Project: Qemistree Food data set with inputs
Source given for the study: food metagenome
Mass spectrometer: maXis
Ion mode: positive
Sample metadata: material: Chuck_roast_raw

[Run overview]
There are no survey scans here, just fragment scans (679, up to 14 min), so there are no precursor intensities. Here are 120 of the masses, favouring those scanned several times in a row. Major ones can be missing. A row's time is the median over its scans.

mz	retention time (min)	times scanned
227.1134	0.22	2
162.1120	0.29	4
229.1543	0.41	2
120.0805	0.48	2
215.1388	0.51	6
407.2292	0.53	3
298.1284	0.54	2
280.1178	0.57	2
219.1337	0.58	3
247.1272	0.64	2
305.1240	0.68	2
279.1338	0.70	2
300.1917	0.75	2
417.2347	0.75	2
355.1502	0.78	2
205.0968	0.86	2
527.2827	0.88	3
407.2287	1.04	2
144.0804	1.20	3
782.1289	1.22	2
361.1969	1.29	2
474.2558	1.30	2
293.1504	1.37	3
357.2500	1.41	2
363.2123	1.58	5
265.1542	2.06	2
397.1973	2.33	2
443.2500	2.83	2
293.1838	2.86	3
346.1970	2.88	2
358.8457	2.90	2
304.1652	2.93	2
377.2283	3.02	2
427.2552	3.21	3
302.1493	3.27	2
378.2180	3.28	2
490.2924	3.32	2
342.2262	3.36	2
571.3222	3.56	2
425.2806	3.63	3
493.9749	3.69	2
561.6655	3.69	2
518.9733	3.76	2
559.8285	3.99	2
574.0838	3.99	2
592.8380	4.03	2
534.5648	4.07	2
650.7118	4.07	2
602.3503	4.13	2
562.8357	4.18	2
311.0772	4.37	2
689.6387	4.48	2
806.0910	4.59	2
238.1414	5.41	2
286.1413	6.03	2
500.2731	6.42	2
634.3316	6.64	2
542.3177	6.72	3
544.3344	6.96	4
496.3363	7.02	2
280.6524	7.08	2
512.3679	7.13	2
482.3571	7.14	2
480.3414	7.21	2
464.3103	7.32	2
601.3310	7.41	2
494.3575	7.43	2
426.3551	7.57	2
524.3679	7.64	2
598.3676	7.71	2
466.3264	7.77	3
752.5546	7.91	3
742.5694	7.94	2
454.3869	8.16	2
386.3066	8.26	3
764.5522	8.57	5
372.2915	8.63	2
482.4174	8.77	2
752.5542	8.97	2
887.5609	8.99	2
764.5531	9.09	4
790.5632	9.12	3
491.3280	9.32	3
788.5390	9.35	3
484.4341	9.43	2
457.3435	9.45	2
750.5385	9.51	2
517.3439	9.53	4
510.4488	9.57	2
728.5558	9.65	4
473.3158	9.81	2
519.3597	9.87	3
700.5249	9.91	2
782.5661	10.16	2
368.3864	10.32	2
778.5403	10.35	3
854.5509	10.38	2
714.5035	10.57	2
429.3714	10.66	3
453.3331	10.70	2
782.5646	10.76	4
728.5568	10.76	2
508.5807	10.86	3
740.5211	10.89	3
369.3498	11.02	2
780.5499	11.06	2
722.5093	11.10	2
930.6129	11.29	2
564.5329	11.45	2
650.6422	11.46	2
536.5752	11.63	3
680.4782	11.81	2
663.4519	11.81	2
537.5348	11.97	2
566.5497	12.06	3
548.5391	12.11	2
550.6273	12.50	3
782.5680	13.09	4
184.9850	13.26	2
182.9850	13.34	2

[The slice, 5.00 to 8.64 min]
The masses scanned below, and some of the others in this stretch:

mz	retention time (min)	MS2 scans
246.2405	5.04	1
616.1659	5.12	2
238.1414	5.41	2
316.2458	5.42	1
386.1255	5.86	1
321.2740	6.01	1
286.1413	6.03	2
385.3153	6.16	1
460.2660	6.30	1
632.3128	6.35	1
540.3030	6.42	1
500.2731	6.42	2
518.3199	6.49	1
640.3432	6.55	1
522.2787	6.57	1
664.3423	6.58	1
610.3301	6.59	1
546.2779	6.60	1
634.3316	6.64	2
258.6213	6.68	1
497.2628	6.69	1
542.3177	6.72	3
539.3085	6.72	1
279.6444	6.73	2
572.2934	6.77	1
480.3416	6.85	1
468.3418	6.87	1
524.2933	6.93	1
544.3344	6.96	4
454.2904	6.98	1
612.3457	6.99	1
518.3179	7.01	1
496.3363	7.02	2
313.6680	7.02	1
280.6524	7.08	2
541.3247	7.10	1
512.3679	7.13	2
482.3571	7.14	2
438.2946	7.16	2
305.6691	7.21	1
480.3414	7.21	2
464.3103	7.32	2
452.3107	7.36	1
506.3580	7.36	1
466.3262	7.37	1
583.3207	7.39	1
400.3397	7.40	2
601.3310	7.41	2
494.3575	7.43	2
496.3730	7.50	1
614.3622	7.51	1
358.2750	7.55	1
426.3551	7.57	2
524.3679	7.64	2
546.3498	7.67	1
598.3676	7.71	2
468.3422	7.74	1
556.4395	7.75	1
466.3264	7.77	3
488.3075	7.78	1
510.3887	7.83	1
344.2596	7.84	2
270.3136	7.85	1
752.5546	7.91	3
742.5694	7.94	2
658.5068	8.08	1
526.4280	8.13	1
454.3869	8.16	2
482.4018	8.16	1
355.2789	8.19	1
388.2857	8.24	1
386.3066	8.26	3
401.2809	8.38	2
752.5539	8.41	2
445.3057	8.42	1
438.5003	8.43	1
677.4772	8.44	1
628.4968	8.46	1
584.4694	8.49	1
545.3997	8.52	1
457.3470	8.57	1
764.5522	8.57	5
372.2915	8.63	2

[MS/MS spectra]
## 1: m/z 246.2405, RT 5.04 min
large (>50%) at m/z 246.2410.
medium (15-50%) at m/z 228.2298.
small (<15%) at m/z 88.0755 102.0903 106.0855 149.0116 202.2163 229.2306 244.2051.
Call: Ion formula C14H32NO2+; adduct and structure open.
Annotated peaks:
  202.2163 = C12H28NO+ (loss of C2H4O)
  228.2298 = C14H30NO+ (loss of H2O)
  246.2410 = C14H32NO2+ precursor

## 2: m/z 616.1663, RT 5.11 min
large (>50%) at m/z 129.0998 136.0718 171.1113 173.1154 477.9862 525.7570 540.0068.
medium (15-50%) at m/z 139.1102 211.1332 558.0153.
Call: Unassigned.

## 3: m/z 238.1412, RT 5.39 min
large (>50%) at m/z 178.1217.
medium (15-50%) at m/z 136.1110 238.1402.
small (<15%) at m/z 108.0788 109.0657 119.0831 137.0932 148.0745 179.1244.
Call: Likely formula C13H19NO3 ([M+H]+, ion C13H20NO3+).
Annotated peaks:
  108.0788 = C7H10N+
  109.0657 = C7H9O+
  136.1110 = C9H14N+
  148.0745 = C9H10NO+ (loss of C4H10O2)
  178.1217 = C11H16NO+ (loss of C2H4O2)
  238.1402 = C13H20NO3+ precursor

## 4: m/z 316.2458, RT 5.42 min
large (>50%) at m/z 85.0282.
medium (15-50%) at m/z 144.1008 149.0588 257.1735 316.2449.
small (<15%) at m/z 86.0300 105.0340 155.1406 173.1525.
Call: Fragments are those of a acylcarnitine. Mass fits CAR 10:0, C17H33NO4, as [M+H]+.
Annotated peaks:
  85.0282 = C4H5O2+
  105.0340 = C7H5O+
  144.1008 = C7H14NO2+
  149.0588 = C9H9O2+
  155.1406 = C10H19O+
  173.1525 = C10H21O2+
  257.1735 = C14H25O4+ (loss of C3H9N)
  316.2449 = C17H34NO4+ precursor

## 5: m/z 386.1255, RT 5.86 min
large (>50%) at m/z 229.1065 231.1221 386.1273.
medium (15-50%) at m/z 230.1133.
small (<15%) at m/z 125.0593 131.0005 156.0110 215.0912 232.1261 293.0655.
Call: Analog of Sulfapyrazole (Cc1cc(NS(=O)(=O)c2ccc(N)cc2)n(-c2ccccc2)n1); mass difference +57.0215, +C2H3NO. That gives C18H19N5O3S ([M+H]+). The formula is firmer than the structure.
Annotated peaks:
  156.0110 = C6H6NO2S+
  215.0912 = C11H11N4O+
  229.1065 = C12H13N4O+
  231.1221 = C12H15N4O+
  293.0655 = C15H9N4O3+
  386.1273 = C18H20N5O3S+ precursor

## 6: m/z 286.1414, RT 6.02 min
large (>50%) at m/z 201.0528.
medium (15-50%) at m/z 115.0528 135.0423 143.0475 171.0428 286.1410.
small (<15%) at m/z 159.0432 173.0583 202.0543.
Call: C17H19NO3, seen as [M+H]+. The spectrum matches Piperine, O=C(C=CC=Cc1ccc2c(c1)OCO2)N1CCCCC1 (MSI level 2).
Annotated peaks:
  115.0528 = C9H7+
  135.0423 = C8H7O2+
  143.0475 = C10H7O+
  159.0432 = C10H7O2+
  171.0428 = C11H7O2+
  173.0583 = C11H9O2+
  201.0528 = C12H9O3+ (loss of C5H11N)
  286.1410 = C17H20NO3+ precursor

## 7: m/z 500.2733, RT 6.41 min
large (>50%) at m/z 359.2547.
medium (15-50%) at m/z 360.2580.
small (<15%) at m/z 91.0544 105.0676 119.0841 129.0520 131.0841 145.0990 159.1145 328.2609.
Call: Lipid: LPE 20:5 (C25H42NO7P, [M+H]+). Double-bond position and branching are not determined.
Annotated peaks:
  91.0544 = C7H7+
  105.0676 = C8H9+
  119.0841 = C9H11+
  131.0841 = C10H11+
  145.0990 = C11H13+
  159.1145 = C12H15+
  328.2609 = C22H34NO+
  359.2547 = C23H35O3+

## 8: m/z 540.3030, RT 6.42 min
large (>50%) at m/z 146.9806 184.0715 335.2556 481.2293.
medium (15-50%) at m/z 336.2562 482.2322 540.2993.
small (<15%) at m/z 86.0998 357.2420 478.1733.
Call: Ion formula C26H48NNaO7P+; adduct and structure open.
Annotated peaks:
  146.9806 = C2H5NaO4P+
  481.2293 = C23H39NaO7P+ (loss of C3H9N)
  540.2993 = C26H48NNaO7P+ precursor

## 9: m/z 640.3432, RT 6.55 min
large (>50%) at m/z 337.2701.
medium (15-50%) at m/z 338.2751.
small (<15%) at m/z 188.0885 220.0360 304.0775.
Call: Ion formula C29H55NO12P+; adduct and structure open. Class: Glycerophospholipids.
Annotated peaks:
  337.2701 = C21H37O3+

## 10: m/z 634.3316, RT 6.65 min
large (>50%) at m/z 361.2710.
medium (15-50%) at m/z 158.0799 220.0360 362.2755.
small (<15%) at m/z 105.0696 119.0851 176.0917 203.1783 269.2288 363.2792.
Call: Best ion formula, uncertain: C30H53NO11P+.
Annotated peaks:
  105.0696 = C8H9+
  119.0851 = C9H11+
  158.0799 = C7H12NO3+
  176.0917 = C7H14NO4+
  203.1783 = C15H23+
  361.2710 = C23H37O3+

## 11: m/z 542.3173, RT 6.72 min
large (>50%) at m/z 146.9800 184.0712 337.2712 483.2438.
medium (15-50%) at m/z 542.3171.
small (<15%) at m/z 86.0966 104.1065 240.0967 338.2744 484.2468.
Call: Best ion formula, uncertain: C26H50NNaO7P+.
Annotated peaks:
  86.0966 = C5H12N+
  104.1065 = C5H14NO+
  146.9800 = C2H5NaO4P+
  483.2438 = C23H41NaO7P+ (loss of C3H9N)

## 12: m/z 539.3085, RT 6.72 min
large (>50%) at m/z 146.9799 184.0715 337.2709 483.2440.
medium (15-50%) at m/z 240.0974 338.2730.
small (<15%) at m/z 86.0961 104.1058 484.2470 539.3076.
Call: Best ion formula, uncertain: C24H48N2O9P+. Another ion of the same compound would help confirm this.
Annotated peaks:
  86.0961 = C5H12N+
  104.1058 = C5H14NO+
  184.0715 = C5H15NO4P+
  240.0974 = C8H19NO5P+
  483.2440 = C20H40N2O9P+ (loss of C4H8)
  539.3076 = C24H48N2O9P+ precursor

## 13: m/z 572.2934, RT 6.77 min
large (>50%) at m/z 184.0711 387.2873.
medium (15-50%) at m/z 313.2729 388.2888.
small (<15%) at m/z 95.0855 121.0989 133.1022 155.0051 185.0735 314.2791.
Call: A weak lead: LPS 22:5, C28H46NO9P, [M+H]+.
Annotated peaks:
  95.0855 = C7H11+
  121.0989 = C9H13+
  133.1022 = C10H13+
  184.0711 = C5H15NO4P+
  313.2729 = C19H37O3+
  387.2873 = C25H39O3+

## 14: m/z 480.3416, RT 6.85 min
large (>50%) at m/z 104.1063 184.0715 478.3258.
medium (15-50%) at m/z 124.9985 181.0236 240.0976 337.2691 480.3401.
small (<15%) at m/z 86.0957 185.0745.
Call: Likely formula C24H50NO6P ([M+H]+, ion C24H51NO6P+).
Annotated peaks:
  86.0957 = C5H12N+
  104.1063 = C5H14NO+
  124.9985 = C2H6O4P+
  181.0236 = C5H10O5P+
  184.0715 = C5H15NO4P+
  240.0976 = C8H19NO5P+
  337.2691 = C21H37O3+
  480.3401 = C24H51NO6P+ precursor

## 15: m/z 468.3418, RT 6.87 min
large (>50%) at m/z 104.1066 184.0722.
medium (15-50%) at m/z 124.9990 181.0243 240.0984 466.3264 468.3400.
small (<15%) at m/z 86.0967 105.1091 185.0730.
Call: A weak lead: LPC O-15:0, C23H50NO6P, [M+H]+.
Annotated peaks:
  86.0967 = C5H12N+
  104.1066 = C5H14NO+
  124.9990 = C2H6O4P+
  181.0243 = C5H10O5P+
  184.0722 = C5H15NO4P+
  468.3400 = C23H51NO6P+ precursor

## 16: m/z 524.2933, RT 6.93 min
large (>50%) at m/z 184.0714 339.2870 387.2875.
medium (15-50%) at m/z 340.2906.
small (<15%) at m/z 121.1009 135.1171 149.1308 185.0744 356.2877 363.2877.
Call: Likely formula C24H46NO9P ([M+H]+, ion C24H47NO9P+).
Annotated peaks:
  121.1009 = C9H13+
  135.1171 = C10H15+
  149.1308 = C11H17+
  184.0714 = C5H15NO4P+
  339.2870 = C21H39O3+
  363.2877 = C23H39O3+

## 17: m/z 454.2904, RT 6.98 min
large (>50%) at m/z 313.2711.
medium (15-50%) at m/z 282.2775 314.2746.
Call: Fragments are those of a lysophosphatidylethanolamine. Mass fits LPE 16:0, C21H44NO7P, as [M+H]+. Branching and the place of the chain on the backbone are not determined.
Annotated peaks:
  282.2775 = C18H36NO+
  313.2711 = C19H37O3+

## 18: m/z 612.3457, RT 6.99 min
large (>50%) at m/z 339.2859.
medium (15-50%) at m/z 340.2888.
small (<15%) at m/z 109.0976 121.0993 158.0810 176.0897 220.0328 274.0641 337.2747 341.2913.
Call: Best ion formula, uncertain: C28H55NO11P+.
Annotated peaks:
  121.0993 = C9H13+
  158.0810 = C7H12NO3+
  176.0897 = C7H14NO4+
  337.2747 = C21H37O3+
  339.2859 = C21H39O3+

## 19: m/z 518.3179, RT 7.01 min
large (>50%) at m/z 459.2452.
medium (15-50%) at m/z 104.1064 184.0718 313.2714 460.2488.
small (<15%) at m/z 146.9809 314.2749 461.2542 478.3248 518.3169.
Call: Level 3: C24H50NO7P | [M+Na]+ | LPC 16:0 or isomer.
Annotated peaks:
  104.1064 = C5H14NO+
  146.9809 = C2H5NaO4P+
  313.2714 = C19H37O3+
  459.2452 = C21H41NaO7P+ (loss of C3H9N)
  518.3169 = C24H50NNaO7P+ precursor

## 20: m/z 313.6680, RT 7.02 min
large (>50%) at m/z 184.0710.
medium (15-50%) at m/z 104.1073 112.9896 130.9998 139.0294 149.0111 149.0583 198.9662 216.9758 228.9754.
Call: Small ions: 104.1073 C5H14NO+. Commonly read as 104.1073 (choline), though other structures fit.

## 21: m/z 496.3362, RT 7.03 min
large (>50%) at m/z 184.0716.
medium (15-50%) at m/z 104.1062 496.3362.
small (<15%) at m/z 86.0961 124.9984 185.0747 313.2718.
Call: Appears at about the same time as scan 19, and together they fit one molecule, C24H50NO7P, as [M+Na]+ there and [M+H]+ here. Level 3: LPC 16:0 | C24H50NO7P | [M+H]+. Branching and the place of the chain on the backbone are not determined.
Annotated peaks:
  86.0961 = C5H12N+
  104.1062 = C5H14NO+
  124.9984 = C2H6O4P+
  184.0716 = C5H15NO4P+
  313.2718 = C19H37O3+
  496.3362 = C24H51NO7P+ precursor

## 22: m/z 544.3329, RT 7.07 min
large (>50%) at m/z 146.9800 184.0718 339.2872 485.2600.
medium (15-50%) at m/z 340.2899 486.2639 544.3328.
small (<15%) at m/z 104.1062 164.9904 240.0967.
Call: Likely formula C26H52NO7P ([M+Na]+, ion C26H52NNaO7P+).
Annotated peaks:
  104.1062 = C5H14NO+
  146.9800 = C2H5NaO4P+
  164.9904 = C2H7NaO5P+
  485.2600 = C23H43NaO7P+ (loss of C3H9N)

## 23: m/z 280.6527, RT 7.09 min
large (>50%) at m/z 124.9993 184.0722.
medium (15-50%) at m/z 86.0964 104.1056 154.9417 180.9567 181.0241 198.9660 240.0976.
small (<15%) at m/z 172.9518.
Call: No confident match or formula.

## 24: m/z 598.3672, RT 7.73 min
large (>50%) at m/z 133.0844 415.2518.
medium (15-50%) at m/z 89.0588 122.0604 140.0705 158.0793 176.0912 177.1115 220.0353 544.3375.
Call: Losses from the precursor: 3 H2O to 544.3375. Small ions: 89.0588 C4H9O2+. Commonly read as 89.0588 (polyethylene glycol unit), though other structures fit.

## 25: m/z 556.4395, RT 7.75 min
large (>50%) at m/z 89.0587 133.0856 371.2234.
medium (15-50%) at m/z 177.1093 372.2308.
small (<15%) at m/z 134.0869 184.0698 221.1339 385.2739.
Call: Likely Octaethylene glycol monododecyl ether, CCCCCCCCCCCCOCCOCCOCCOCCOCCOCCOCCOCCO or a close isomer (C28H58O9, [M+NH4]+).
Annotated peaks:
  89.0587 = C4H9O2+
  133.0856 = C6H13O3+
  221.1339 = C17H17+
  371.2234 = C16H35O9+

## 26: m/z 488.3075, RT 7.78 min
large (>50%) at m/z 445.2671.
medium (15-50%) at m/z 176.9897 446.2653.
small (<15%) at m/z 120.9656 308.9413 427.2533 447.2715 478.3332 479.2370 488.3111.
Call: Probably LPE O-18:1, C23H48NO6P, as [M+Na]+.
Annotated peaks:
  427.2533 = C21H41NaO5P+ (loss of C2H7NO)
  445.2671 = C21H43NaO6P+ (loss of C2H5N)
  446.2653 = C20H42NNaO6P+ (loss of C3H6)
  488.3111 = C23H48NNaO6P+ precursor

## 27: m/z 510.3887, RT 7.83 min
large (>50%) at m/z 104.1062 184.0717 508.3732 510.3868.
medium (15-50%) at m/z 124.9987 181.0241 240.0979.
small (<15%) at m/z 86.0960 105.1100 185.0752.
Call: Likely formula C26H56NO6P ([M+H]+, ion C26H57NO6P+).
Annotated peaks:
  86.0960 = C5H12N+
  104.1062 = C5H14NO+
  124.9987 = C2H6O4P+
  181.0241 = C5H10O5P+
  184.0717 = C5H15NO4P+
  240.0979 = C8H19NO5P+
  510.3868 = C26H57NO6P+ precursor

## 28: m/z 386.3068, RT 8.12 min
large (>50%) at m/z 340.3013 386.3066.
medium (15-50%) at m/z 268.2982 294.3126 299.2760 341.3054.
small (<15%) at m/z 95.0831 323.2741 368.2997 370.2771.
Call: Best ion formula, uncertain: C22H44NO2S+.
Annotated peaks:
  268.2982 = C18H38N+
  294.3126 = C20H40N+ (loss of C2H4O2S)
  299.2760 = C19H39S+ (loss of C3H5NO2)
  323.2741 = C21H39S+ (loss of CH5NO2)
  340.3013 = C21H42NS+ (loss of CH2O2)
  368.2997 = C22H42NOS+ (loss of H2O)
  370.2771 = C21H40NO2S+ (loss of CH4)
  386.3066 = C22H44NO2S+ precursor

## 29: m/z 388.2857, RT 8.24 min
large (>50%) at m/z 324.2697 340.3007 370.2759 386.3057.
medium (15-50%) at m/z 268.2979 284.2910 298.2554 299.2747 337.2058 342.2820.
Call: Losses from the precursor: H2O to 370.2759, CH2O2 to 342.2820, CH2O2 + H2O to 324.2697.

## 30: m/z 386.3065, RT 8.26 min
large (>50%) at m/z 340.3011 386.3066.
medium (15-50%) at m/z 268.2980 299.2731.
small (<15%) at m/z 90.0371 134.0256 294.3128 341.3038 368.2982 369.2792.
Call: Best ion formula, uncertain: C22H44NO2S+.
Annotated peaks:
  90.0371 = C3H8NS+
  134.0256 = C4H8NO2S+
  268.2980 = C18H38N+
  294.3128 = C20H40N+ (loss of C2H4O2S)
  340.3011 = C21H42NS+ (loss of CH2O2)
  368.2982 = C22H42NOS+ (loss of H2O)
  369.2792 = C22H41O2S+ (loss of NH3)
  386.3066 = C22H44NO2S+ precursor

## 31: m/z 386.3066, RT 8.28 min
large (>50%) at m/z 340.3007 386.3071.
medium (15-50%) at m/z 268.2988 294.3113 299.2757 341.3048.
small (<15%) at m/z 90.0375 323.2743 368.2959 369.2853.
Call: Best ion formula, uncertain: C22H44NO2S+.
Annotated peaks:
  90.0375 = C3H8NS+
  268.2988 = C18H38N+
  294.3113 = C20H40N+ (loss of C2H4O2S)
  323.2743 = C21H39S+ (loss of CH5NO2)
  340.3007 = C21H42NS+ (loss of CH2O2)
  368.2959 = C22H42NOS+ (loss of H2O)
  386.3071 = C22H44NO2S+ precursor

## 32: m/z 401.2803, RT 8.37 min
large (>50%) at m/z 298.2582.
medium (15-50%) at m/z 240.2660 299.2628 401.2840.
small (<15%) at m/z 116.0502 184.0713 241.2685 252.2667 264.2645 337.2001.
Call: Likely formula C21H40N2O3S ([M+H]+, ion C21H41N2O3S+).
Candidates for C21H40N2O3S [M+H]+, with the chance of each:
  CCCCCCCCCCCCCCCC1NC(C(=O)NCC(=O)O)CS1 (in silico) 0.18
  not listed 0.82
Annotated peaks:
  116.0502 = C8H6N+
  240.2660 = C16H34N+
  252.2667 = C17H34N+
  264.2645 = C18H34N+
  298.2582 = C18H36NS+
  401.2840 = C21H41N2O3S+ precursor

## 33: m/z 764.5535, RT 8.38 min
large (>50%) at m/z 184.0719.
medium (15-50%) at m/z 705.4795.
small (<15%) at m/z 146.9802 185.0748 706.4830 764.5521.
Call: Best ion formula, uncertain: C42H80NNaO7P+.
Annotated peaks:
  146.9802 = C2H5NaO4P+
  705.4795 = C39H71NaO7P+ (loss of C3H9N)
  764.5521 = C42H80NNaO7P+ precursor

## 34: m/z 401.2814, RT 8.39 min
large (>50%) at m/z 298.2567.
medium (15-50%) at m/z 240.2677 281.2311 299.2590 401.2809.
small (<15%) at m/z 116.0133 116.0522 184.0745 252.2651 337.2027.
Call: Likely formula C21H40N2O3S ([M+H]+, ion C21H41N2O3S+).
Candidates for C21H40N2O3S [M+H]+, with the chance of each:
  CCCCCCCCCCCCCCCC1NC(C(=O)NCC(=O)O)CS1 (in silico) 0.18
  not listed 0.82
Annotated peaks:
  116.0522 = C5H10NS+
  240.2677 = C16H34N+
  252.2651 = C17H34N+
  281.2311 = C18H33S+
  298.2567 = C18H36NS+
  401.2809 = C21H41N2O3S+ precursor

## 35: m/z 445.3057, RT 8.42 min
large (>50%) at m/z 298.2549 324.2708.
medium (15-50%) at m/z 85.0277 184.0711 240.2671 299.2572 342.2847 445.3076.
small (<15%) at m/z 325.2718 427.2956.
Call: Losses from the precursor: H2O to 427.2956. Formula candidates: C26H41N2O4+, score 0.57; C23H45N2O4S+, score 0.39. Top candidate: [M+H]+ of C26H40N2O4. Under C26H41N2O4+: fragments: 427.2956 C26H39N2O3+, 324.2708 C23H34N+, 298.2549 C21H32N+, 240.2671 C16H34N+, 85.0277 C4H5O2+.

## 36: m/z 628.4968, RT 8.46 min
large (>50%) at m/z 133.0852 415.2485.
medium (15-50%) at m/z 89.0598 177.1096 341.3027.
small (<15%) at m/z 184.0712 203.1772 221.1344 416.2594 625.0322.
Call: Likely formula C32H66O10 ([M+NH4]+, ion C32H70NO10+).
Candidates for C32H66O10 [M+NH4]+, with the chance of each:
  CCCCCCCCCCCCCCOCCOCCOCCOCCOCCOCCOCCOCCOCCO 0.28
  CCCCCCCCCCCCC(C)OCCOCCOCCOCCOCCOCCOCCOCCOCCO (in silico) 0.07
  not listed 0.65
Annotated peaks:
  89.0598 = C4H9O2+
  133.0852 = C6H13O3+
  177.1096 = C8H17O4+
  203.1772 = C15H23+
  341.3027 = C21H41O3+
  415.2485 = C18H39O10+

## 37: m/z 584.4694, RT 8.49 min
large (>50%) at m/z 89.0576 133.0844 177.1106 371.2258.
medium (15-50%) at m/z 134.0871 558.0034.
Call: Tentatively CCCCCCCCCCCCCCOCCOCCOCCOCCOCCOCCOCCOCCO or a related isomer (C30H62O9, [M+NH4]+).
Annotated peaks:
  89.0576 = C4H9O2+
  133.0844 = C6H13O3+
  177.1106 = C8H17O4+
  371.2258 = C16H35O9+

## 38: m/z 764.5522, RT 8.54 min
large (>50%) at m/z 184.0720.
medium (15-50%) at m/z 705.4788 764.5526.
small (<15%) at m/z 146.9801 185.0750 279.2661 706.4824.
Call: Best ion formula, uncertain: C42H80NNaO7P+.
Annotated peaks:
  146.9801 = C2H5NaO4P+
  705.4788 = C39H71NaO7P+ (loss of C3H9N)
  706.4824 = C38H70NNaO7P+ (loss of C4H10)
  764.5526 = C42H80NNaO7P+ precursor

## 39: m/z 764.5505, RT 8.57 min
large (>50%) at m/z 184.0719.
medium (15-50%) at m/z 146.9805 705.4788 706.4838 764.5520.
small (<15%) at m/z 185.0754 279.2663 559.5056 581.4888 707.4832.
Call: Best ion formula, uncertain: C42H80NNaO7P+.
Annotated peaks:
  146.9805 = C2H5NaO4P+
  705.4788 = C39H71NaO7P+ (loss of C3H9N)
  764.5520 = C42H80NNaO7P+ precursor

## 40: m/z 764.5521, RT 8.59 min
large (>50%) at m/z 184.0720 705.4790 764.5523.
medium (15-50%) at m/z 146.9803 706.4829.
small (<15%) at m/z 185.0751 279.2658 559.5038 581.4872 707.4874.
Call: Best ion formula, uncertain: C42H80NNaO7P+.
Annotated peaks:
  146.9803 = C2H5NaO4P+
  705.4790 = C39H71NaO7P+ (loss of C3H9N)
  764.5523 = C42H80NNaO7P+ precursor

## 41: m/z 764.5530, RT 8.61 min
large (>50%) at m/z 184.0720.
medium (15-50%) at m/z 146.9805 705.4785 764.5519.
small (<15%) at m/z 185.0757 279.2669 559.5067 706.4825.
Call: Best ion formula, uncertain: C42H80NNaO7P+.
Annotated peaks:
  146.9805 = C2H5NaO4P+
  705.4785 = C39H71NaO7P+ (loss of C3H9N)
  764.5519 = C42H80NNaO7P+ precursor

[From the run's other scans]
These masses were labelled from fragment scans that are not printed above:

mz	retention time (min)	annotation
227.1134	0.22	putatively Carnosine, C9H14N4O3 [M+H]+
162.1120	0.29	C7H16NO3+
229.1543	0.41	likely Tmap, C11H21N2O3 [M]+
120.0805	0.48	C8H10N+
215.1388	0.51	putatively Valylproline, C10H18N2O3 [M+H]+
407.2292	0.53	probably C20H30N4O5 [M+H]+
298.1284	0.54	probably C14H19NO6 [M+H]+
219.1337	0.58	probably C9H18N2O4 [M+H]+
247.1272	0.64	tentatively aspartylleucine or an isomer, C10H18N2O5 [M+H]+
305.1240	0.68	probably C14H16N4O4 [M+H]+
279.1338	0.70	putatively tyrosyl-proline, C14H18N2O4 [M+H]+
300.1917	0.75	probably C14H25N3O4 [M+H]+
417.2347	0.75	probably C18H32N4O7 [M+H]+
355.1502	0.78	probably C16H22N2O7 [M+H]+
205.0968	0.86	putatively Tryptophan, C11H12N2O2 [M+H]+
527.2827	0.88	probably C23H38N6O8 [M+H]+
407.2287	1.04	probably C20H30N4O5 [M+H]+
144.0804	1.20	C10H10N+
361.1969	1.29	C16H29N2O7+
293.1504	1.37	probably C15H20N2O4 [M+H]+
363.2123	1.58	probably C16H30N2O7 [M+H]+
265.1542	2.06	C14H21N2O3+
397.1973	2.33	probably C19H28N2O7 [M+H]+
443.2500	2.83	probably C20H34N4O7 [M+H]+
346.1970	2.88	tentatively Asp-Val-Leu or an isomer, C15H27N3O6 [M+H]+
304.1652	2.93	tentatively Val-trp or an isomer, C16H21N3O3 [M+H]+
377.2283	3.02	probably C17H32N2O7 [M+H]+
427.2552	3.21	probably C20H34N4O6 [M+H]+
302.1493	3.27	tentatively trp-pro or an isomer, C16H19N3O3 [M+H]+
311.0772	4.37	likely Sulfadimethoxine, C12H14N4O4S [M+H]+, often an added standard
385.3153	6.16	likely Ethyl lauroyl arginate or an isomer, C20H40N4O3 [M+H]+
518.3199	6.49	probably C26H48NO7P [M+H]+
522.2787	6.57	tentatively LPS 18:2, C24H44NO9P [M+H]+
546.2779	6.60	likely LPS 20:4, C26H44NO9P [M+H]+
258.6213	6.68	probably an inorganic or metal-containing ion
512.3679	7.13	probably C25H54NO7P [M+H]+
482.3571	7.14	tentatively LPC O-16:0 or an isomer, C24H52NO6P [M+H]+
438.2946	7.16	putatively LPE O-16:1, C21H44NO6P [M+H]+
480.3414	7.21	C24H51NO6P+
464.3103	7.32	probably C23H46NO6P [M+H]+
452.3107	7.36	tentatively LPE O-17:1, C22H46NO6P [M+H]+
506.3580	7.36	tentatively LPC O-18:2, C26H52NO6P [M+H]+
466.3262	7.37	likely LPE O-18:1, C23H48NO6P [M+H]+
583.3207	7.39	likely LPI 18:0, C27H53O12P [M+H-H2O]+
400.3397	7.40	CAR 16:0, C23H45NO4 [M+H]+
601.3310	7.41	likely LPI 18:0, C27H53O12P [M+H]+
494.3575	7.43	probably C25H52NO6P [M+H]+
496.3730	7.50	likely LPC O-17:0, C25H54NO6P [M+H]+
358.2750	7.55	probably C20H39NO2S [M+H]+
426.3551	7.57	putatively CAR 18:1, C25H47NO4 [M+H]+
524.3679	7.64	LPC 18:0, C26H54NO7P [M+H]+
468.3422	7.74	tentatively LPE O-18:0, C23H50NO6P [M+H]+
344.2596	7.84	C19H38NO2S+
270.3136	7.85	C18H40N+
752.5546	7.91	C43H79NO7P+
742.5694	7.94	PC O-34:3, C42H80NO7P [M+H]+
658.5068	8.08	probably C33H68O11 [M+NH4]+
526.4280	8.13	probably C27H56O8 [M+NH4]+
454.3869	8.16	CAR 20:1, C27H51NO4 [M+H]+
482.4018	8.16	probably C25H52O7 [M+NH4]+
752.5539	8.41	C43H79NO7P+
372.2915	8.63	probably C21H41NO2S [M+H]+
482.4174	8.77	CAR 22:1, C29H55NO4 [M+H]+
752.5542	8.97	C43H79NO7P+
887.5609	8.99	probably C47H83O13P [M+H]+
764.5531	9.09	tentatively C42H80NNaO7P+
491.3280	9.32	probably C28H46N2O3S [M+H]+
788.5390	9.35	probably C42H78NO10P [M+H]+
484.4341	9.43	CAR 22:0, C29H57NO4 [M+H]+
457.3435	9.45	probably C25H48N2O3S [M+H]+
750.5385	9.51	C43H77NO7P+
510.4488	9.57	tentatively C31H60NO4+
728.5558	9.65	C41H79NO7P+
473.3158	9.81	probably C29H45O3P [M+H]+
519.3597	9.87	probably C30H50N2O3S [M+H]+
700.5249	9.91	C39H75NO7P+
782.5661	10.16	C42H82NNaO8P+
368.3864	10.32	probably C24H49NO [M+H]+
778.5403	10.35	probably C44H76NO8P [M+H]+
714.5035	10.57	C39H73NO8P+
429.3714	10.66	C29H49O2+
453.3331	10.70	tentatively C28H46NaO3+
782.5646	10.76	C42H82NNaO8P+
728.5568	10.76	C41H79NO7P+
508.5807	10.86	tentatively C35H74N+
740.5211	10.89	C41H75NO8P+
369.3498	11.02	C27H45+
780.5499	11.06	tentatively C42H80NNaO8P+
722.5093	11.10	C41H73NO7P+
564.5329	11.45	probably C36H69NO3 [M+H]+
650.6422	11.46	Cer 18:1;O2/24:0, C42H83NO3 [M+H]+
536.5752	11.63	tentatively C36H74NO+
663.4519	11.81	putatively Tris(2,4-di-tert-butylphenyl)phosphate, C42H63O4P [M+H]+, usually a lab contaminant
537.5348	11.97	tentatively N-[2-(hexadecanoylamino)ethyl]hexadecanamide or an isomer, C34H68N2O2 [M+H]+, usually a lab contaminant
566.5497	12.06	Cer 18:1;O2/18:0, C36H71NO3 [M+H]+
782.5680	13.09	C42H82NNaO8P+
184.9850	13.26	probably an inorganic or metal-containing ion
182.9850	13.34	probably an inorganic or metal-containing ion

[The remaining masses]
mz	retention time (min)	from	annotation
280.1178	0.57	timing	probably [M+H-H2O]+ of the molecule that gives 298.1284 (C14H19NO6)
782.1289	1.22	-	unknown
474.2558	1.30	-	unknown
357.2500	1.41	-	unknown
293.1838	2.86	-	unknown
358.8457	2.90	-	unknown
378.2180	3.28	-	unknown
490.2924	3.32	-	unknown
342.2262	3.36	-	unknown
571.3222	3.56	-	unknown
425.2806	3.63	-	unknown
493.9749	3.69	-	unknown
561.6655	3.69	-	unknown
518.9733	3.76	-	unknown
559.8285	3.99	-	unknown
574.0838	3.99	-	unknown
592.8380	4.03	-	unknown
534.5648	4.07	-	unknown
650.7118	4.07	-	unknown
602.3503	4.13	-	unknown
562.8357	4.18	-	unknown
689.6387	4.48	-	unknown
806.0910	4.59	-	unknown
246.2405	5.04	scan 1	C14H32NO2+
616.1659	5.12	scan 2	unknown
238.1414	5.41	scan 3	probably C13H19NO3 [M+H]+
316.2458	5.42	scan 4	CAR 10:0, C17H33NO4 [M+H]+
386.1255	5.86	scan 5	probably C18H19N5O3S [M+H]+
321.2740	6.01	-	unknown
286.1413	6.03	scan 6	putatively Piperine, C17H19NO3 [M+H]+
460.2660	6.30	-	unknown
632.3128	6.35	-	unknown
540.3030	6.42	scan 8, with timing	probably [M+Na]+ of the molecule that gives 518.3199 (C26H48NO7P)
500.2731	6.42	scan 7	LPE 20:5, C25H42NO7P [M+H]+
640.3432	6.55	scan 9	C29H55NO12P+
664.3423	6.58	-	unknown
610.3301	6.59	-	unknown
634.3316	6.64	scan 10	tentatively C30H53NO11P+
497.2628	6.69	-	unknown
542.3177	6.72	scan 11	tentatively C26H50NNaO7P+
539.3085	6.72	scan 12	tentatively C24H48N2O9P+
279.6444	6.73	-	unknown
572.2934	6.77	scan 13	tentatively LPS 22:5, C28H46NO9P [M+H]+
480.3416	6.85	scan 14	probably C24H50NO6P [M+H]+
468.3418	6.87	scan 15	tentatively LPC O-15:0, C23H50NO6P [M+H]+
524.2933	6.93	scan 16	probably C24H46NO9P [M+H]+
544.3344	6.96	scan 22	probably C26H52NO7P [M+Na]+
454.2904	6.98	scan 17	LPE 16:0, C21H44NO7P [M+H]+
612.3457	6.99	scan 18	tentatively C28H55NO11P+
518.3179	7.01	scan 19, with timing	probably [M+Na]+ of the molecule that gives 496.3363 (LPC 16:0)
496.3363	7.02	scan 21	LPC 16:0, C24H50NO7P [M+H]+
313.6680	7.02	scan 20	unknown
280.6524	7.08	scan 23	unknown
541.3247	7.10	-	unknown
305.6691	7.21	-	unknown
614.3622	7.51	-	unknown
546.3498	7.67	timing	probably [M+Na]+ of the molecule that gives 524.3679 (LPC 18:0)
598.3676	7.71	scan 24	unknown
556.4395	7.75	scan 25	likely Octaethylene glycol monododecyl ether or an isomer, C28H58O9 [M+NH4]+, usually a lab contaminant
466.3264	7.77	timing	probably [M+H]+ of the molecule that gives 488.3075 (likely LPE O-18:1)
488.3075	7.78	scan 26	likely LPE O-18:1, C23H48NO6P [M+Na]+
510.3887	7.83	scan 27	probably C26H56NO6P [M+H]+
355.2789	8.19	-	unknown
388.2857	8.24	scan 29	unknown
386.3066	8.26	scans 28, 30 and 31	tentatively C22H44NO2S+
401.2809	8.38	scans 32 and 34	probably C21H40N2O3S [M+H]+
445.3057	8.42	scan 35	unknown
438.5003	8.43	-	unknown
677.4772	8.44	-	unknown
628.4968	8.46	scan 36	probably C32H66O10 [M+NH4]+
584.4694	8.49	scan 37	tentatively CCCCCCCCCCCCCCOCCOCCOCCOCCOCCOCCOCCOCCO or an isomer, C30H62O9 [M+NH4]+, usually a lab contaminant
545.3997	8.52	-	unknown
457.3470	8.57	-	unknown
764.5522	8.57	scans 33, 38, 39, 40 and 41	tentatively C42H80NNaO7P+
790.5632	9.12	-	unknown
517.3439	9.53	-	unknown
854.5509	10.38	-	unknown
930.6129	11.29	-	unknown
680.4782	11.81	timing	probably [M+NH4]+ of the molecule that gives 663.4519 (putatively Tris(2,4-di-tert-butylphenyl)phosphate), usually a lab contaminant
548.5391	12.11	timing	probably [M+H-H2O]+ of the molecule that gives 566.5497 (Cer 18:1;O2/18:0)
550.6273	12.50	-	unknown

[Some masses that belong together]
- At 0.54 min, 2 masses probably come from one molecule, C14H19NO6: 298.1284 [M+H]+ and 280.1178 [M+H-H2O]+.
- At 6.49 min, 2 masses probably come from one molecule, C26H48NO7P: 518.3199 [M+H]+ and 540.3030 [M+Na]+.
- At 7.02 min, 2 masses probably come from one molecule, LPC 16:0 (C24H50NO7P): 496.3363 [M+H]+ and 518.3179 [M+Na]+.
- At 7.64 min, 2 masses probably come from one molecule, LPC 18:0 (C26H54NO7P): 524.3679 [M+H]+ and 546.3498 [M+Na]+.
- At 7.78 min, 2 masses probably come from one molecule, likely LPE O-18:1 (C23H48NO6P): 488.3075 [M+Na]+ and 466.3264 [M+H]+.
- At 11.81 min, 2 masses probably come from one molecule, putatively Tris(2,4-di-tert-butylphenyl)phosphate (C42H63O4P), usually a lab contaminant: 663.4519 [M+H]+ and 680.4782 [M+NH4]+.
- At 12.06 min, 2 masses probably come from one molecule, Cer 18:1;O2/18:0 (C36H71NO3): 566.5497 [M+H]+ and 548.5391 [M+H-H2O]+.